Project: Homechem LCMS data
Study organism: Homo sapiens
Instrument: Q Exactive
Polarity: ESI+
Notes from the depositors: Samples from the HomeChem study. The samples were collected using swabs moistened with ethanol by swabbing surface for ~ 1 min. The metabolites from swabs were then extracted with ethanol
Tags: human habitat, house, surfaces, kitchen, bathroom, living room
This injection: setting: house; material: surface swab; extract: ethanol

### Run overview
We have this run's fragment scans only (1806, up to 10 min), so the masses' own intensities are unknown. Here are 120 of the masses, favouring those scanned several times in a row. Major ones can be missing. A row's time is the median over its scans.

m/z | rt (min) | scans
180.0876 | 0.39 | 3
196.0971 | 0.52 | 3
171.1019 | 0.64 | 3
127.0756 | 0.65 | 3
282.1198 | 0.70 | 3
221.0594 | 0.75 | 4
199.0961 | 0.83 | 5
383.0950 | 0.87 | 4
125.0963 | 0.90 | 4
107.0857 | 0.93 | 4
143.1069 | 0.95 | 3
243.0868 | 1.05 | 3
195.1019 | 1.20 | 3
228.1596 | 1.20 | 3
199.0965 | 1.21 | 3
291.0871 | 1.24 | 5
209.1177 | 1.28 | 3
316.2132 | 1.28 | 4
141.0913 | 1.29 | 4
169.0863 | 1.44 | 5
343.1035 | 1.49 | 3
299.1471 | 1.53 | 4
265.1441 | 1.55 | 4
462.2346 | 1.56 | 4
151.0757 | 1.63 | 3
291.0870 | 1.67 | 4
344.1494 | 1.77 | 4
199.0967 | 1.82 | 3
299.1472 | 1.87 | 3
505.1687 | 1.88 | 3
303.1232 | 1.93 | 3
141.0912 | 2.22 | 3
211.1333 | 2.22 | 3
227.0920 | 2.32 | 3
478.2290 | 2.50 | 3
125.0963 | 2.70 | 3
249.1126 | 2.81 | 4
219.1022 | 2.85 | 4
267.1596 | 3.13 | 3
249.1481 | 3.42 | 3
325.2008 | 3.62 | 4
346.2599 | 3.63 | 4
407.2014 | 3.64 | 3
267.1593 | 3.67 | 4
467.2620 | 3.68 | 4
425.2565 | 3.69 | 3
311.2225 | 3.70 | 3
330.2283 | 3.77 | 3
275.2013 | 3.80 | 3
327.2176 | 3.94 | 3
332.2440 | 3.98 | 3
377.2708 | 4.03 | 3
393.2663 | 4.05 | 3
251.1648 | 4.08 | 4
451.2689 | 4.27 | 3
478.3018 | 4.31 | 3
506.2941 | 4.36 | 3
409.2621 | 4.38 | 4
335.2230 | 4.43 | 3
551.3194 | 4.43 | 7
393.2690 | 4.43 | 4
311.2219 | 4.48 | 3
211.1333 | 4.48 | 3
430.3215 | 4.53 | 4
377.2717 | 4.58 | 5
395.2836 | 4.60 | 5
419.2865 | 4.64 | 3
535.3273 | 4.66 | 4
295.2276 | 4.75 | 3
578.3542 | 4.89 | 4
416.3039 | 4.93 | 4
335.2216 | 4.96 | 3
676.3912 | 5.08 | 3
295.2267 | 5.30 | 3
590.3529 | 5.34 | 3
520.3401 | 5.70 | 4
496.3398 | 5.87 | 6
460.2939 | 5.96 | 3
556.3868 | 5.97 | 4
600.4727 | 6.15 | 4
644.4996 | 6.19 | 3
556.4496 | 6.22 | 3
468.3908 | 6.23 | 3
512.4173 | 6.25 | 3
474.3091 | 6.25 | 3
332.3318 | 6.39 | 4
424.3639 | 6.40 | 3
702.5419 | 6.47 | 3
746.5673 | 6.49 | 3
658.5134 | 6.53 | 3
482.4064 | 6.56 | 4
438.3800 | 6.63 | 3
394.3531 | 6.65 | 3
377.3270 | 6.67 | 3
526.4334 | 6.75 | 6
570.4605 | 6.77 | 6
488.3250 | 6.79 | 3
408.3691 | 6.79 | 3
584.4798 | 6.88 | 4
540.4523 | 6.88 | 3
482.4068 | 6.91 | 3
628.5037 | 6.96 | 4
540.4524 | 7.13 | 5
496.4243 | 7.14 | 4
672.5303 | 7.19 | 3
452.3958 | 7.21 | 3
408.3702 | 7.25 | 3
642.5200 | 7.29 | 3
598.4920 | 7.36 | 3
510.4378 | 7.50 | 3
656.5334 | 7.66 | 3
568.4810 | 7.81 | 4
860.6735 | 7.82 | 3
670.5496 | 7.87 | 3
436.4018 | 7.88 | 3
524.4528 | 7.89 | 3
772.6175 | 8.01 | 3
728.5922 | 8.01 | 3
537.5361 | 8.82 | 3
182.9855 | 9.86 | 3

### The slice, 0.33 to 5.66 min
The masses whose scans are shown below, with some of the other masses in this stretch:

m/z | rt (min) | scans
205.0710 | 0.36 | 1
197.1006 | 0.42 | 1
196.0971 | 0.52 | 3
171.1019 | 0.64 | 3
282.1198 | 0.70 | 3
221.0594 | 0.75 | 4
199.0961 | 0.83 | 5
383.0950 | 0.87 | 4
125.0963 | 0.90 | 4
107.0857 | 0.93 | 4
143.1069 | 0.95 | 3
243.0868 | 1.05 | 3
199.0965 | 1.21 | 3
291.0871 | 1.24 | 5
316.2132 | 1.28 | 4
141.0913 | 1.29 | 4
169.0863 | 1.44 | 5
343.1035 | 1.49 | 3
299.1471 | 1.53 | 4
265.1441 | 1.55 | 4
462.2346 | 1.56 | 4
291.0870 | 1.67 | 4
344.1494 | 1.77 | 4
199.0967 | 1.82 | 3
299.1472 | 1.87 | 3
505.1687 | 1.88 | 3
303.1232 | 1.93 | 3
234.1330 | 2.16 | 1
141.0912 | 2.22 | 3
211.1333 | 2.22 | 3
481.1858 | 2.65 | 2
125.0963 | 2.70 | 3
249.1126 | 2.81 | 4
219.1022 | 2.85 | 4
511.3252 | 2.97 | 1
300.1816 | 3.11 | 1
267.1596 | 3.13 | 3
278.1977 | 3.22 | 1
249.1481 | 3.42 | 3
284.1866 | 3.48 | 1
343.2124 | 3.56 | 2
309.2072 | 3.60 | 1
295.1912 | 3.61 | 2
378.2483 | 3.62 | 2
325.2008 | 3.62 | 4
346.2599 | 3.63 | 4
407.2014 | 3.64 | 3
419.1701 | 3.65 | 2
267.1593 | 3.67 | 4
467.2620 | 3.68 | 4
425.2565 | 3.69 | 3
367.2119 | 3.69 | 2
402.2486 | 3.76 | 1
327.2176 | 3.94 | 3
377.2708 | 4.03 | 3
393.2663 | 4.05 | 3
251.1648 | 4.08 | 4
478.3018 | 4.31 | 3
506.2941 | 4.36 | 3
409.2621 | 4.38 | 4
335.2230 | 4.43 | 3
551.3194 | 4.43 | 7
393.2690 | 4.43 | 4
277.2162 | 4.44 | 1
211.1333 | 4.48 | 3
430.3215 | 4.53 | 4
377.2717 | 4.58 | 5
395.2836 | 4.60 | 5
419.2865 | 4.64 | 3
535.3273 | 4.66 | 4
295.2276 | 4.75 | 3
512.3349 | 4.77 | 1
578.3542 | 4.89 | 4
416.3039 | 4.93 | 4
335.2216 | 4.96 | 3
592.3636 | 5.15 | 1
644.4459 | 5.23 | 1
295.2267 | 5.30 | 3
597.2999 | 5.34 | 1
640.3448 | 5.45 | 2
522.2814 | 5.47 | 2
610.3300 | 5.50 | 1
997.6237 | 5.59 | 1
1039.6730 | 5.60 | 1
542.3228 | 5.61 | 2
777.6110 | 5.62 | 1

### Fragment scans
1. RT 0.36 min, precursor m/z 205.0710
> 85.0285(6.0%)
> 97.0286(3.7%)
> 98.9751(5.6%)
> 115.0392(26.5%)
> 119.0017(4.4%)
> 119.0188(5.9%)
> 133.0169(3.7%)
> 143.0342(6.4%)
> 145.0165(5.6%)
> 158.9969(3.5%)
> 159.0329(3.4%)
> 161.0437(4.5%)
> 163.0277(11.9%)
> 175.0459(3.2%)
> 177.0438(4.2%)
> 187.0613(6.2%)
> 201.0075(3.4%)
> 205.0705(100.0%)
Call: Ion formula C8H13O6+; adduct and structure open. This scan alone may not settle the call.

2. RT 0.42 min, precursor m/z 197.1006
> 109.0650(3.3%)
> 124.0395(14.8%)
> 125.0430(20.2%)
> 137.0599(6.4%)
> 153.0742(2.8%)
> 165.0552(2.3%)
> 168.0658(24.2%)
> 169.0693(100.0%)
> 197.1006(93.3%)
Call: Ion formula C10H14NO3+; adduct and structure open. The selected precursor is its M+1 isotope peak.

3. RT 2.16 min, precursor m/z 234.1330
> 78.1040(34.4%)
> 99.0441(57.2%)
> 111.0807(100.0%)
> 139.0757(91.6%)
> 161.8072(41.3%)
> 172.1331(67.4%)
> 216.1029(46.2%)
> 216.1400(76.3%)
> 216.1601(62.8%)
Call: Best ion formula, uncertain: C10H20NO5+. This scan alone may not settle the call.
Annotated peaks: 99.0441 C5H7O2+; 111.0807 C7H11O+; 139.0757 C8H11O2+; 172.1331 C9H18NO2+

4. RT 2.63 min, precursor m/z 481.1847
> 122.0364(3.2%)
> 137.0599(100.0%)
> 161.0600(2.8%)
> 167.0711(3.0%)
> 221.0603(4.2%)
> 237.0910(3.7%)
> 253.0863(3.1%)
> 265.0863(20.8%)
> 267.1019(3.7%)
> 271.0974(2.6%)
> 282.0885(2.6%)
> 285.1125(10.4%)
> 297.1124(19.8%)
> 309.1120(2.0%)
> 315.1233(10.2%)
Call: Best ion formula, uncertain: C27H29O8+.
Annotated peaks: 137.0599 C8H9O2+; 221.0603 C15H9O2+; 265.0863 C17H13O3+; 285.1125 C17H17O4+; 297.1124 C18H17O4+; 315.1233 C18H19O5+

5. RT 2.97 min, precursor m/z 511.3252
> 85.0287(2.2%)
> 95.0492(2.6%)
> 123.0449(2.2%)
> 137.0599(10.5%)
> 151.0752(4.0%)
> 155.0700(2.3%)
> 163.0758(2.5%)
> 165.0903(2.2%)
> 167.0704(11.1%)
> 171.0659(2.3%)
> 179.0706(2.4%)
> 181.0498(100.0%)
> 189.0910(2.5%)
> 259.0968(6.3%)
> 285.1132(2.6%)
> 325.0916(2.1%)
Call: Ranked ion formulas (unconfirmed): C26H48NaO8+ 0.18; C28H47O8+ 0.09.

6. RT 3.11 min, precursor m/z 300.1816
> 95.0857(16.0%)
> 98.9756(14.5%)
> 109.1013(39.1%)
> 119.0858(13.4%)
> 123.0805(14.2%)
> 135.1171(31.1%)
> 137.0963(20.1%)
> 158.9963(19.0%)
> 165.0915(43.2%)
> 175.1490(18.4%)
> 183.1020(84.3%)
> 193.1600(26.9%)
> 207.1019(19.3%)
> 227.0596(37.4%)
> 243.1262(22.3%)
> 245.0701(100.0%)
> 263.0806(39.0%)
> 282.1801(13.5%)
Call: Likely formula C15H22O5 ([M+NH4]+, ion C15H26NO5+). This scan alone may not settle the call.
Annotated peaks: 95.0857 C7H11+; 109.1013 C8H13+; 119.0858 C9H11+; 135.1171 C10H15+; 137.0963 C9H13O+; 165.0915 C10H13O2+; 175.1490 C13H19+; 183.1020 C10H15O3+; 193.1600 C13H21O+; 207.1019 C12H15O3+

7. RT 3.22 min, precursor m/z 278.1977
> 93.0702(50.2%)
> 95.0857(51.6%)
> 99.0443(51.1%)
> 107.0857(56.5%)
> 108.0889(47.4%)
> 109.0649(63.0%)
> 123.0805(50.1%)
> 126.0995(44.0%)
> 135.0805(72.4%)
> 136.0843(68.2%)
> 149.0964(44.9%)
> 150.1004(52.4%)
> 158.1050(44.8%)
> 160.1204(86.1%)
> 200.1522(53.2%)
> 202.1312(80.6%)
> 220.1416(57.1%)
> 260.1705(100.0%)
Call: Best ion formula, uncertain: C13H28NO5+. This scan alone may not settle the call.

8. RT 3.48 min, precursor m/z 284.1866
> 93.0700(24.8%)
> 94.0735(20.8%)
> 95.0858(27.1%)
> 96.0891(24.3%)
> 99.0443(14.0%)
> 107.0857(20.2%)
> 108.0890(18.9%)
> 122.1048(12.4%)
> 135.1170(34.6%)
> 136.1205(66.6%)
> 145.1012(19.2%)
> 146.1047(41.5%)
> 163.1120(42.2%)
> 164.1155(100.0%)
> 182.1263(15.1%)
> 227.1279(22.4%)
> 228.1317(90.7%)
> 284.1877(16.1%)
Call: Best ion formula, uncertain: C15H26NO4+. This scan alone may not settle the call. Much of the strong signal is not assigned to this ion.

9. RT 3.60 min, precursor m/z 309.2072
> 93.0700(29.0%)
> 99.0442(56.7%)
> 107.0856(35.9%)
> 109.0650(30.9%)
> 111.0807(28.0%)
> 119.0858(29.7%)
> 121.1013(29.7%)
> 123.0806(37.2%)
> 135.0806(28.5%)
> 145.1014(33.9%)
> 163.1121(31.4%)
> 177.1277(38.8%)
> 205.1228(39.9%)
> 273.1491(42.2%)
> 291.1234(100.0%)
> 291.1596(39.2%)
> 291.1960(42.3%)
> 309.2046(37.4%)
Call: Best ion formula, uncertain: C18H29O4+.
Annotated peaks: 93.0700 C7H9+; 99.0442 C5H7O2+; 107.0856 C8H11+; 109.0650 C7H9O+; 111.0807 C7H11O+; 119.0858 C9H11+; 145.1014 C11H13+; 163.1121 C11H15O+; 177.1277 C12H17O+; 205.1228 C13H17O2+; 291.1960 C18H27O3+; 309.2046 C18H29O4+ precursor

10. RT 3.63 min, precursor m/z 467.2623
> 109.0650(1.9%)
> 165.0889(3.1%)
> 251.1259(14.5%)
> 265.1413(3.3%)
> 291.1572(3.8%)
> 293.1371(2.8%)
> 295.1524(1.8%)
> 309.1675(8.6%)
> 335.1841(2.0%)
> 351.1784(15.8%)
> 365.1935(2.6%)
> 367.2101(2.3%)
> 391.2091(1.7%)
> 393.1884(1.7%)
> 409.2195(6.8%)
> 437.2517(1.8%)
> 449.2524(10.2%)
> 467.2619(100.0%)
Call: Likely formula C23H40O8 ([M+Na]+, ion C23H40NaO8+). This scan alone may not settle the call.
Annotated peaks: 109.0650 C7H9O+; 165.0889 C8H14NaO2+; 251.1259 C12H20NaO4+; 265.1413 C13H22NaO4+; 291.1572 C15H24NaO4+; 293.1371 C14H22NaO5+; 295.1524 C14H24NaO5+; 309.1675 C15H26NaO5+; 335.1841 C17H28NaO5+; 351.1784 C17H28NaO6+; 365.1935 C18H30NaO6+; 367.2101 C18H32NaO6+; 391.2091 C20H32NaO6+; 393.1884 C19H30NaO7+; 409.2195 C20H34NaO7+; 437.2517 C22H38NaO7+; 449.2524 C23H38NaO7+; 467.2619 C23H40NaO8+ precursor

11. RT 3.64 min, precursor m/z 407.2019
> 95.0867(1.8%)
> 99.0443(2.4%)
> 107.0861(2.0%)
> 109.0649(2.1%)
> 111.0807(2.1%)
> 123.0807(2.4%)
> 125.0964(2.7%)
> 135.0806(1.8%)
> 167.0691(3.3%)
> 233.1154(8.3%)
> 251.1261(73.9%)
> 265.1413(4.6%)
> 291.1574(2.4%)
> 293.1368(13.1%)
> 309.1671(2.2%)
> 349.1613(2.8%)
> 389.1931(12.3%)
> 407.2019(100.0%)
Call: No annotation.

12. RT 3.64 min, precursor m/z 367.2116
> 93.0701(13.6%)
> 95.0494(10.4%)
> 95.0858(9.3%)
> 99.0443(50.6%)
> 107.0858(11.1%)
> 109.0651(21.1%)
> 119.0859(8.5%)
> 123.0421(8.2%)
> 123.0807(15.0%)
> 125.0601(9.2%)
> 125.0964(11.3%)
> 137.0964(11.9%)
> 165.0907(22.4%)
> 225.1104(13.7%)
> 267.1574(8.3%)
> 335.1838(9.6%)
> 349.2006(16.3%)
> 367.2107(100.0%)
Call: Likely formula C20H30O6 ([M+H]+, ion C20H31O6+).
Annotated peaks: 93.0701 C7H9+; 95.0494 C6H7O+; 95.0858 C7H11+; 99.0443 C5H7O2+; 107.0858 C8H11+; 109.0651 C7H9O+; 119.0859 C9H11+; 125.0601 C7H9O2+; 137.0964 C9H13O+; 165.0907 C10H13O2+; 349.2006 C20H29O5+; 367.2107 C20H31O6+ precursor

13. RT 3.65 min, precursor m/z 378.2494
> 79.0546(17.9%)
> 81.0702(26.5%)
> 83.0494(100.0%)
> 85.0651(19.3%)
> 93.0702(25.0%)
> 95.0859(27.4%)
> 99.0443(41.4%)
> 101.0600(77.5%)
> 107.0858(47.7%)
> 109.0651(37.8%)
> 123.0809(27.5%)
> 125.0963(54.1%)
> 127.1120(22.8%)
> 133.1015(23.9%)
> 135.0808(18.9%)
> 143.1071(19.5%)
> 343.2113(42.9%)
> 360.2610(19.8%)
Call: Likely formula C18H32O7 ([M+NH4]+, ion C18H36NO7+).
Annotated peaks: 79.0546 C6H7+; 81.0702 C6H9+; 83.0494 C5H7O+; 85.0651 C5H9O+; 93.0702 C7H9+; 95.0859 C7H11+; 99.0443 C5H7O2+; 101.0600 C5H9O2+; 107.0858 C8H11+; 109.0651 C7H9O+; 127.1120 C8H15O+; 133.1015 C10H13+; 143.1071 C8H15O2+; 343.2113 C18H31O6+

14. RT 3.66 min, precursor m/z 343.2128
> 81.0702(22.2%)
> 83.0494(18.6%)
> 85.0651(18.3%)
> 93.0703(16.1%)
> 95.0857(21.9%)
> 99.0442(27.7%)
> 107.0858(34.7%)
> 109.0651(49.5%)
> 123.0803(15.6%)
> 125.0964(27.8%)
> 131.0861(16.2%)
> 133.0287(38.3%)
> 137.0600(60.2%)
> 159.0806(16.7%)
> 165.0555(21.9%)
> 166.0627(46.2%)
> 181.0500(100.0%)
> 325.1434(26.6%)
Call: Appears at about the same time as scan 13, and together they fit one molecule, C18H32O7, as [M+NH4]+ there and [M+H-H2O]+ here. So this ion is probably C18H31O6+.
Annotated peaks: 81.0702 C6H9+; 83.0494 C5H7O+; 85.0651 C5H9O+; 93.0703 C7H9+; 95.0857 C7H11+; 99.0442 C5H7O2+; 107.0858 C8H11+; 109.0651 C7H9O+; 131.0861 C10H11+; 133.0287 C8H5O2+; 137.0600 C8H9O2+; 159.0806 C11H11O+; 165.0555 C9H9O3+; 166.0627 C9H10O3+•; 181.0500 C9H9O4+

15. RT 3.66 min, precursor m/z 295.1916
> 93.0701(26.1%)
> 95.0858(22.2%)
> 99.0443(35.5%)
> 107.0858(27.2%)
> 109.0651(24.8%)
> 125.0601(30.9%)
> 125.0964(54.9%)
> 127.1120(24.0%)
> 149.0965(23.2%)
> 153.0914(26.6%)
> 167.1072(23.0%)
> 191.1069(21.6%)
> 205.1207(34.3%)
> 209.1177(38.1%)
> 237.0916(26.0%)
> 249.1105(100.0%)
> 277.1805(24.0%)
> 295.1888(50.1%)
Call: Ion formula C17H27O4+; adduct and structure open.
Annotated peaks: 93.0701 C7H9+; 95.0858 C7H11+; 99.0443 C5H7O2+; 107.0858 C8H11+; 109.0651 C7H9O+; 125.0601 C7H9O2+; 127.1120 C8H15O+; 149.0965 C10H13O+; 153.0914 C9H13O2+; 167.1072 C10H15O2+; 191.1069 C12H15O2+; 209.1177 C12H17O3+; 277.1805 C17H25O3+; 295.1888 C17H27O4+ precursor

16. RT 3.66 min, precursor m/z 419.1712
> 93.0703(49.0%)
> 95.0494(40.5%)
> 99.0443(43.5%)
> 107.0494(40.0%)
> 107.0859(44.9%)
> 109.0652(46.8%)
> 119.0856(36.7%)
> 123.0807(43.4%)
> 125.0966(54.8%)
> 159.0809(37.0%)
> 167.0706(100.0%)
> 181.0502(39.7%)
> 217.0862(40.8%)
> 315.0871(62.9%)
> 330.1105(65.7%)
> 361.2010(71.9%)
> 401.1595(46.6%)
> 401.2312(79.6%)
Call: Likely syringaresinol, COc1cc(C2OCC3C(c4cc(OC)c(O)c(OC)c4)OCC23)cc(OC)c1O or a close isomer (C22H26O8, [M+H]+). This scan alone may not settle the call.
Annotated peaks: 93.0703 C7H9+; 95.0494 C6H7O+; 99.0443 C5H7O2+; 107.0494 C7H7O+; 107.0859 C8H11+; 109.0652 C7H9O+; 119.0856 C9H11+; 159.0809 C11H11O+; 167.0706 C9H11O3+; 181.0502 C9H9O4+; 217.0862 C13H13O3+; 315.0871 C17H15O6+; 330.1105 C18H18O6+•; 401.1595 C22H25O7+
Candidates for C22H26O8 [M+H]+, with the chance of each: syringaresinol, COc1cc(C2OCC3C(c4cc(OC)c(O)c(OC)c4)OCC23)cc(OC)c1O (28%); not listed (72%)

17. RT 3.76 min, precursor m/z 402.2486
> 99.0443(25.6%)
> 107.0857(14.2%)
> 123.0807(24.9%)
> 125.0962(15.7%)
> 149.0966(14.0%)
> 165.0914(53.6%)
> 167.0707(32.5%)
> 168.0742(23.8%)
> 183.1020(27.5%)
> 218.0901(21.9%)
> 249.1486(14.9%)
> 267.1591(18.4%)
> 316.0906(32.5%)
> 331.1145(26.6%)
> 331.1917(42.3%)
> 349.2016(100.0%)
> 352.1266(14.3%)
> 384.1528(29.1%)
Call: Likely formula C20H32O7 ([M+NH4]+, ion C20H36NO7+).
Annotated peaks: 99.0443 C5H7O2+; 107.0857 C8H11+; 149.0966 C10H13O+; 165.0914 C10H13O2+; 167.0707 C9H11O3+; 183.1020 C10H15O3+; 267.1591 C15H23O4+; 331.1917 C20H27O4+; 349.2016 C20H29O5+

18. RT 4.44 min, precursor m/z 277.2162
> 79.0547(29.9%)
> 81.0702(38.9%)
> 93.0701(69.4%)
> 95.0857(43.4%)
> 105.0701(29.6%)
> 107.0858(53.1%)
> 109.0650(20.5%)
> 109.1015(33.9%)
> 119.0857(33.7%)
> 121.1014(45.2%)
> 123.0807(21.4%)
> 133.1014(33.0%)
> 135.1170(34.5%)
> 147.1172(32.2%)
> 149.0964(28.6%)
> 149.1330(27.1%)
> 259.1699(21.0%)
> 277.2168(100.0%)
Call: Ion formula C18H29O2+; adduct and structure open. This scan alone may not settle the call.
Annotated peaks: 79.0547 C6H7+; 81.0702 C6H9+; 93.0701 C7H9+; 95.0857 C7H11+; 105.0701 C8H9+; 107.0858 C8H11+; 109.0650 C7H9O+; 109.1015 C8H13+; 119.0857 C9H11+; 133.1014 C10H13+; 135.1170 C10H15+; 147.1172 C11H15+; 149.0964 C10H13O+; 149.1330 C11H17+; 277.2168 C18H29O2+ precursor

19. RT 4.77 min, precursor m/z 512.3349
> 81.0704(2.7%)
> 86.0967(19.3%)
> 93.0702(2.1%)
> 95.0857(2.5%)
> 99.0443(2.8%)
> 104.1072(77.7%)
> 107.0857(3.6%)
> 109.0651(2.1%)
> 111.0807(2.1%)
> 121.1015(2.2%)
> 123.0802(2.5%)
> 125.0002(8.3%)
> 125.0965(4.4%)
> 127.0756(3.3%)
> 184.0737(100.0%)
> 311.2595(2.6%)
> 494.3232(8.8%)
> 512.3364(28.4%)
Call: A weak lead: LPC 16:0;O, C24H50NO8P, [M+H]+.
Annotated peaks: 86.0967 C5H12N+; 104.1072 C5H14NO+; 125.0002 C2H6O4P+; 184.0737 C5H15NO4P+; 494.3232 C24H49NO7P+; 512.3364 C24H51NO8P+ precursor

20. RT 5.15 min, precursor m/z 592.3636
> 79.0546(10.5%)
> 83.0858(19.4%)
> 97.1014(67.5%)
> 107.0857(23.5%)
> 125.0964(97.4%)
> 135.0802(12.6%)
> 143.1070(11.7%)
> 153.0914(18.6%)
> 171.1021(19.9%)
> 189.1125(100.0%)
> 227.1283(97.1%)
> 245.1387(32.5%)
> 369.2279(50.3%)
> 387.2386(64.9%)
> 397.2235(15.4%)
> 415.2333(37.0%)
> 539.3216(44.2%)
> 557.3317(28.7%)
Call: Small ions: 171.1021 C9H15O3+, 143.1070 C8H15O2+, 107.0857 C8H11+, 97.1014 C7H13+, 83.0858 C6H11+, 79.0546 C6H7+. Ranked ion formulas (unconfirmed): C29H55NO9P+ 0.20.

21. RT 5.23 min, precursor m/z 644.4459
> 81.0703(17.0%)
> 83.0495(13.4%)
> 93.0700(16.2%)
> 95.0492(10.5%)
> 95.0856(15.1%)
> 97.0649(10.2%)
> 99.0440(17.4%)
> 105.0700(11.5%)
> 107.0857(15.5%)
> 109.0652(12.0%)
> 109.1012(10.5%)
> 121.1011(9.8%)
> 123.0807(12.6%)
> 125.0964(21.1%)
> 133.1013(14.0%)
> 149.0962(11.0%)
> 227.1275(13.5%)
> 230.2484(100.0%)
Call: Small ions: 149.0962 C10H13O+, 133.1013 C10H13+, 109.1012 C8H13+, 109.0652 C7H9O+, 107.0857 C8H11+, 105.0700 C8H9+, 99.0440 C5H7O2+, 97.0649 C6H9O+, 95.0856 C7H11+, 95.0492 C6H7O+, 93.0700 C7H9+, 83.0495 C5H7O+, 81.0703 C6H9+. Ranked ion formulas (unconfirmed): C38H63NO5P+ 0.15.

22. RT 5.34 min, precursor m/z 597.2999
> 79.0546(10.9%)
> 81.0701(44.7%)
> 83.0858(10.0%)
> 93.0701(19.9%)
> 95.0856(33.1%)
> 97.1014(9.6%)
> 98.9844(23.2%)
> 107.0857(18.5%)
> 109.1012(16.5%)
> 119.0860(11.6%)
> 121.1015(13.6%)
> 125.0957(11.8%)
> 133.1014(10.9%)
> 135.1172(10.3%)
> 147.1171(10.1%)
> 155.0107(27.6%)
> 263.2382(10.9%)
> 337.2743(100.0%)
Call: Small ions: 147.1171 C11H15+, 135.1172 C10H15+, 133.1014 C10H13+, 119.0860 C9H11+, 109.1012 C8H13+, 107.0857 C8H11+, 97.1014 C7H13+, 95.0856 C7H11+, 93.0701 C7H9+, 83.0858 C6H11+, 81.0701 C6H9+, 79.0546 C6H7+. Ranked ion formulas (unconfirmed): C34H46O7P+ 0.18.

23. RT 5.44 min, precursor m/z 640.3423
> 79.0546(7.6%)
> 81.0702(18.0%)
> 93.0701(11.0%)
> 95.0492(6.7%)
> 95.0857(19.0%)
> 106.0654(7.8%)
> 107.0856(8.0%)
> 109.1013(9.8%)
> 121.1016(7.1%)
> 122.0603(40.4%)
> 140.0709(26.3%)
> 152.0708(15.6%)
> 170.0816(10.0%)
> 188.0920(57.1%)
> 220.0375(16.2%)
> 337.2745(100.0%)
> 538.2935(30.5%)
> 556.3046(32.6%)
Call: Small ions: 170.0816 C8H12NO3+, 152.0708 C8H10NO2+, 140.0709 C7H10NO2+, 122.0603 C7H8NO+, 109.1013 C8H13+, 107.0856 C8H11+, 106.0654 C7H8N+, 95.0857 C7H11+, 95.0492 C6H7O+, 93.0701 C7H9+, 81.0702 C6H9+, 79.0546 C6H7+. Ranked ion formulas (unconfirmed): C35H50N3O6S+ 0.10.

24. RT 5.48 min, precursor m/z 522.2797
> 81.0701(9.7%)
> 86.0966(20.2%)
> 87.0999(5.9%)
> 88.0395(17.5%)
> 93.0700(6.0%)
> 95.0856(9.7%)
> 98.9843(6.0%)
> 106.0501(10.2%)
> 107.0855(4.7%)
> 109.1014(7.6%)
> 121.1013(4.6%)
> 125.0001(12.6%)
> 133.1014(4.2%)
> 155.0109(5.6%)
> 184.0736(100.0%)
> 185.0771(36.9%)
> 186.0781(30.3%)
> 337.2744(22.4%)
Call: Small ions: 109.1014 C8H13+, 106.0501 C3H8NO3+, 95.0856 C7H11+, 93.0700 C7H9+, 88.0395 C3H6NO2+, 86.0966 C5H12N+, 81.0701 C6H9+.

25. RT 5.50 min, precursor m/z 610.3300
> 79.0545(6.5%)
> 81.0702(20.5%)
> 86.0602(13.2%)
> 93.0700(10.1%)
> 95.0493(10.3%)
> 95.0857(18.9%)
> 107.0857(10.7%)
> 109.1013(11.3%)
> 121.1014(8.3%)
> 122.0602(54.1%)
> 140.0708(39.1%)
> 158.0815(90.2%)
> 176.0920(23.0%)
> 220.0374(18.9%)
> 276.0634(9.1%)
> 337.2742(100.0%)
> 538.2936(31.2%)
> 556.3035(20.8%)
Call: Small ions: 158.0815 C7H12NO3+, 140.0708 C7H10NO2+, 122.0602 C7H8NO+, 109.1013 C8H13+, 107.0857 C8H11+, 95.0857 C7H11+, 95.0493 C6H7O+, 93.0700 C7H9+, 86.0602 C4H8NO+, 81.0702 C6H9+, 79.0545 C6H7+.

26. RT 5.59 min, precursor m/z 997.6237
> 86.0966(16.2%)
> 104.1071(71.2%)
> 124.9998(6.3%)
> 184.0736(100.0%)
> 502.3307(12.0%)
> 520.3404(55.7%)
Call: Small ions: 104.1071 C5H14NO+, 86.0966 C5H12N+. Possible markers: 104.1071 (choline).

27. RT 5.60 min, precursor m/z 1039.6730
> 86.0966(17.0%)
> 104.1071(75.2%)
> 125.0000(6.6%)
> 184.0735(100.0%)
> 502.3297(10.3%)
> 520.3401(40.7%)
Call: Best ion formula, uncertain: C52H101N2O14P2+.
Annotated peaks: 86.0966 C5H12N+; 104.1071 C5H14NO+; 125.0000 C2H6O4P+; 184.0735 C5H15NO4P+; 502.3297 C26H49NO6P+

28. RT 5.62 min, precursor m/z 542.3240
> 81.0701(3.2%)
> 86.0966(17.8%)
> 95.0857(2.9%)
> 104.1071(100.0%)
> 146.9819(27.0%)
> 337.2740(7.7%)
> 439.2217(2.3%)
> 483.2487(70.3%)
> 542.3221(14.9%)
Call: Likely formula C26H50NO7P ([M+Na]+, ion C26H50NNaO7P+).
Annotated peaks: 86.0966 C5H12N+; 104.1071 C5H14NO+; 146.9819 C2H5NaO4P+; 337.2740 C21H37O3+; 483.2487 C23H41NaO7P+; 542.3221 C26H50NNaO7P+ precursor

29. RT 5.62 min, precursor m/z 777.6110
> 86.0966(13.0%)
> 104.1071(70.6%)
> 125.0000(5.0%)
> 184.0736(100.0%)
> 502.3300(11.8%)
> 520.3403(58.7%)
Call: Probably PC 34:1, C42H82NO8P, as [M+NH4]+.
Annotated peaks: 86.0966 C5H12N+; 104.1071 C5H14NO+; 125.0000 C2H6O4P+; 184.0736 C5H15NO4P+; 520.3403 C26H51NO7P+

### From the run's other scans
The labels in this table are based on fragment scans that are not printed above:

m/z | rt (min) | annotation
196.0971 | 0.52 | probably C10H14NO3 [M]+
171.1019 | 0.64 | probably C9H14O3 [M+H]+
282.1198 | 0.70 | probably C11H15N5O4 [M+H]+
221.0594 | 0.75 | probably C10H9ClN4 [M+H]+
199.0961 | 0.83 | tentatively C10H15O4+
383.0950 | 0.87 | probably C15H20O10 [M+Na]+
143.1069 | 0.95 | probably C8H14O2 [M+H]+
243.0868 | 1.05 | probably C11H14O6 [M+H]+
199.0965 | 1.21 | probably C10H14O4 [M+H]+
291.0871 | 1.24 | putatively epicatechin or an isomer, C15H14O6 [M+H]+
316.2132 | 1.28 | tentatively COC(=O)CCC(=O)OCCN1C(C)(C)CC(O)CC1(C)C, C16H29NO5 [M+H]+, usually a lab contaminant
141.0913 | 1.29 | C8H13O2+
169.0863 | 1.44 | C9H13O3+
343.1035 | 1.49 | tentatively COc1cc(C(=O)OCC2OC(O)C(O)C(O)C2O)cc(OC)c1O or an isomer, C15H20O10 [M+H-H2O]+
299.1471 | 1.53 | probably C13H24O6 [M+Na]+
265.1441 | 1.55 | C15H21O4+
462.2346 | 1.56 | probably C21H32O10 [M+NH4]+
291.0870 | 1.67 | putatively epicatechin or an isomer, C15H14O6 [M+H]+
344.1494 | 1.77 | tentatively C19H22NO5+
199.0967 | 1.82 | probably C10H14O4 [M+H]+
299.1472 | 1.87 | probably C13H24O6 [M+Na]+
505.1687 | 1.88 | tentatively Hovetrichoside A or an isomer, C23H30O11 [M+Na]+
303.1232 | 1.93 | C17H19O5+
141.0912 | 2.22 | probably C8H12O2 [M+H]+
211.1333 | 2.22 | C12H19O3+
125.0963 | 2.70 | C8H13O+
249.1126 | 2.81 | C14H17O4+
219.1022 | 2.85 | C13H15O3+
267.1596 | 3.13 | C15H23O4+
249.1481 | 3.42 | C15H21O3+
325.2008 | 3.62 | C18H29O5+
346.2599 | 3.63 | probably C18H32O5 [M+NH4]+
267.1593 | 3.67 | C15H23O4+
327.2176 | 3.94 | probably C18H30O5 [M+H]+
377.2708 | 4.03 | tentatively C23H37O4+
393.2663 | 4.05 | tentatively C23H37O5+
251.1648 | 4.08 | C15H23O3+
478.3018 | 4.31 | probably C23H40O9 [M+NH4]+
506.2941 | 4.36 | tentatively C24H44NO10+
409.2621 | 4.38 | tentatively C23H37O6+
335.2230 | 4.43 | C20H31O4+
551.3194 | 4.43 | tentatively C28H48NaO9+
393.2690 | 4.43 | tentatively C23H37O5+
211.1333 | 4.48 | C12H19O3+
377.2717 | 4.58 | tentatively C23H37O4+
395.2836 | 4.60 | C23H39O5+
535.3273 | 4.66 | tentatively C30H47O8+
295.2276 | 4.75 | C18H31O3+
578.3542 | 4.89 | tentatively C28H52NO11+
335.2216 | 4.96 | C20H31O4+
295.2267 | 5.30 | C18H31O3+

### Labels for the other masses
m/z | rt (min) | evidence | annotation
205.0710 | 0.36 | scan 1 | probably C8H13O6+
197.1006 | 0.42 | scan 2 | perhaps an isotope peak of C10H14NO3+
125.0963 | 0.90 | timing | probably [M+H-H2O]+ of the molecule that gives 143.1069 (C8H14O2)
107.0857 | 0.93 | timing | probably [M+H-2H2O]+ of the molecule that gives 143.1069 (C8H14O2)
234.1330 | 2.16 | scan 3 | tentatively C10H20NO5+
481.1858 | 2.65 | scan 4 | tentatively C27H29O8+
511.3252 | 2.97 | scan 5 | unassigned
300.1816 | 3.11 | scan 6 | probably C15H22O5 [M+NH4]+
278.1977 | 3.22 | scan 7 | tentatively C13H28NO5+
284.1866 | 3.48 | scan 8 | tentatively C15H26NO4+ (the spectrum may be mixed)
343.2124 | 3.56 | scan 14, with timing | probably [M+H-H2O]+ of the molecule that gives 378.2483 (C18H32O7)
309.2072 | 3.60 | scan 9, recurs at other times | tentatively C18H29O4+ (perhaps background, or a peak's tail)
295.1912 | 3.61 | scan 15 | C17H27O4+
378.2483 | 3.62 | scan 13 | probably C18H32O7 [M+NH4]+
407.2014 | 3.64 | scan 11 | unassigned
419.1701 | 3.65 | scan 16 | likely syringaresinol or an isomer, C22H26O8 [M+H]+
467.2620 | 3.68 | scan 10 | probably C23H40O8 [M+Na]+
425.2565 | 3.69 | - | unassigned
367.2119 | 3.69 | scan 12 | probably C20H30O6 [M+H]+
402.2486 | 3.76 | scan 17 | probably C20H32O7 [M+NH4]+
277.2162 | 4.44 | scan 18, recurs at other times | probably C18H29O2+ (perhaps background, or a peak's tail)
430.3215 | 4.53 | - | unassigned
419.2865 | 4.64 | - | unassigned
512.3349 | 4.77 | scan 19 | tentatively LPC 16:0;O, C24H50NO8P [M+H]+
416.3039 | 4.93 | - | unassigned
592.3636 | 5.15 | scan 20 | unassigned
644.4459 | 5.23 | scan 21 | unassigned
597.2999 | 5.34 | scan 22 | unassigned
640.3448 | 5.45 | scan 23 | unassigned
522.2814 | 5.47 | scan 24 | unassigned
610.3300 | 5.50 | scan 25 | unassigned
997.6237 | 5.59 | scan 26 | unassigned
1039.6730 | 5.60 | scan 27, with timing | probably [2M+H]+ of the molecule that gives 542.3228 (C26H50NO7P)
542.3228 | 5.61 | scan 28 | probably C26H50NO7P [M+Na]+
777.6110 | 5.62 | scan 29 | likely PC 34:1, C42H82NO8P [M+NH4]+

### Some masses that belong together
- At 0.95 min, 3 masses probably come from one molecule, C8H14O2: 143.1069 [M+H]+, 125.0963 [M+H-H2O]+ and 107.0857 [M+H-2H2O]+.
- At 3.62 min, 2 masses probably come from one molecule, C18H32O7: 378.2483 [M+NH4]+ and 343.2124 [M+H-H2O]+.
- At 5.61 min, 2 masses probably come from one molecule, C26H50NO7P: 542.3228 [M+Na]+ and 1039.6730 [2M+H]+.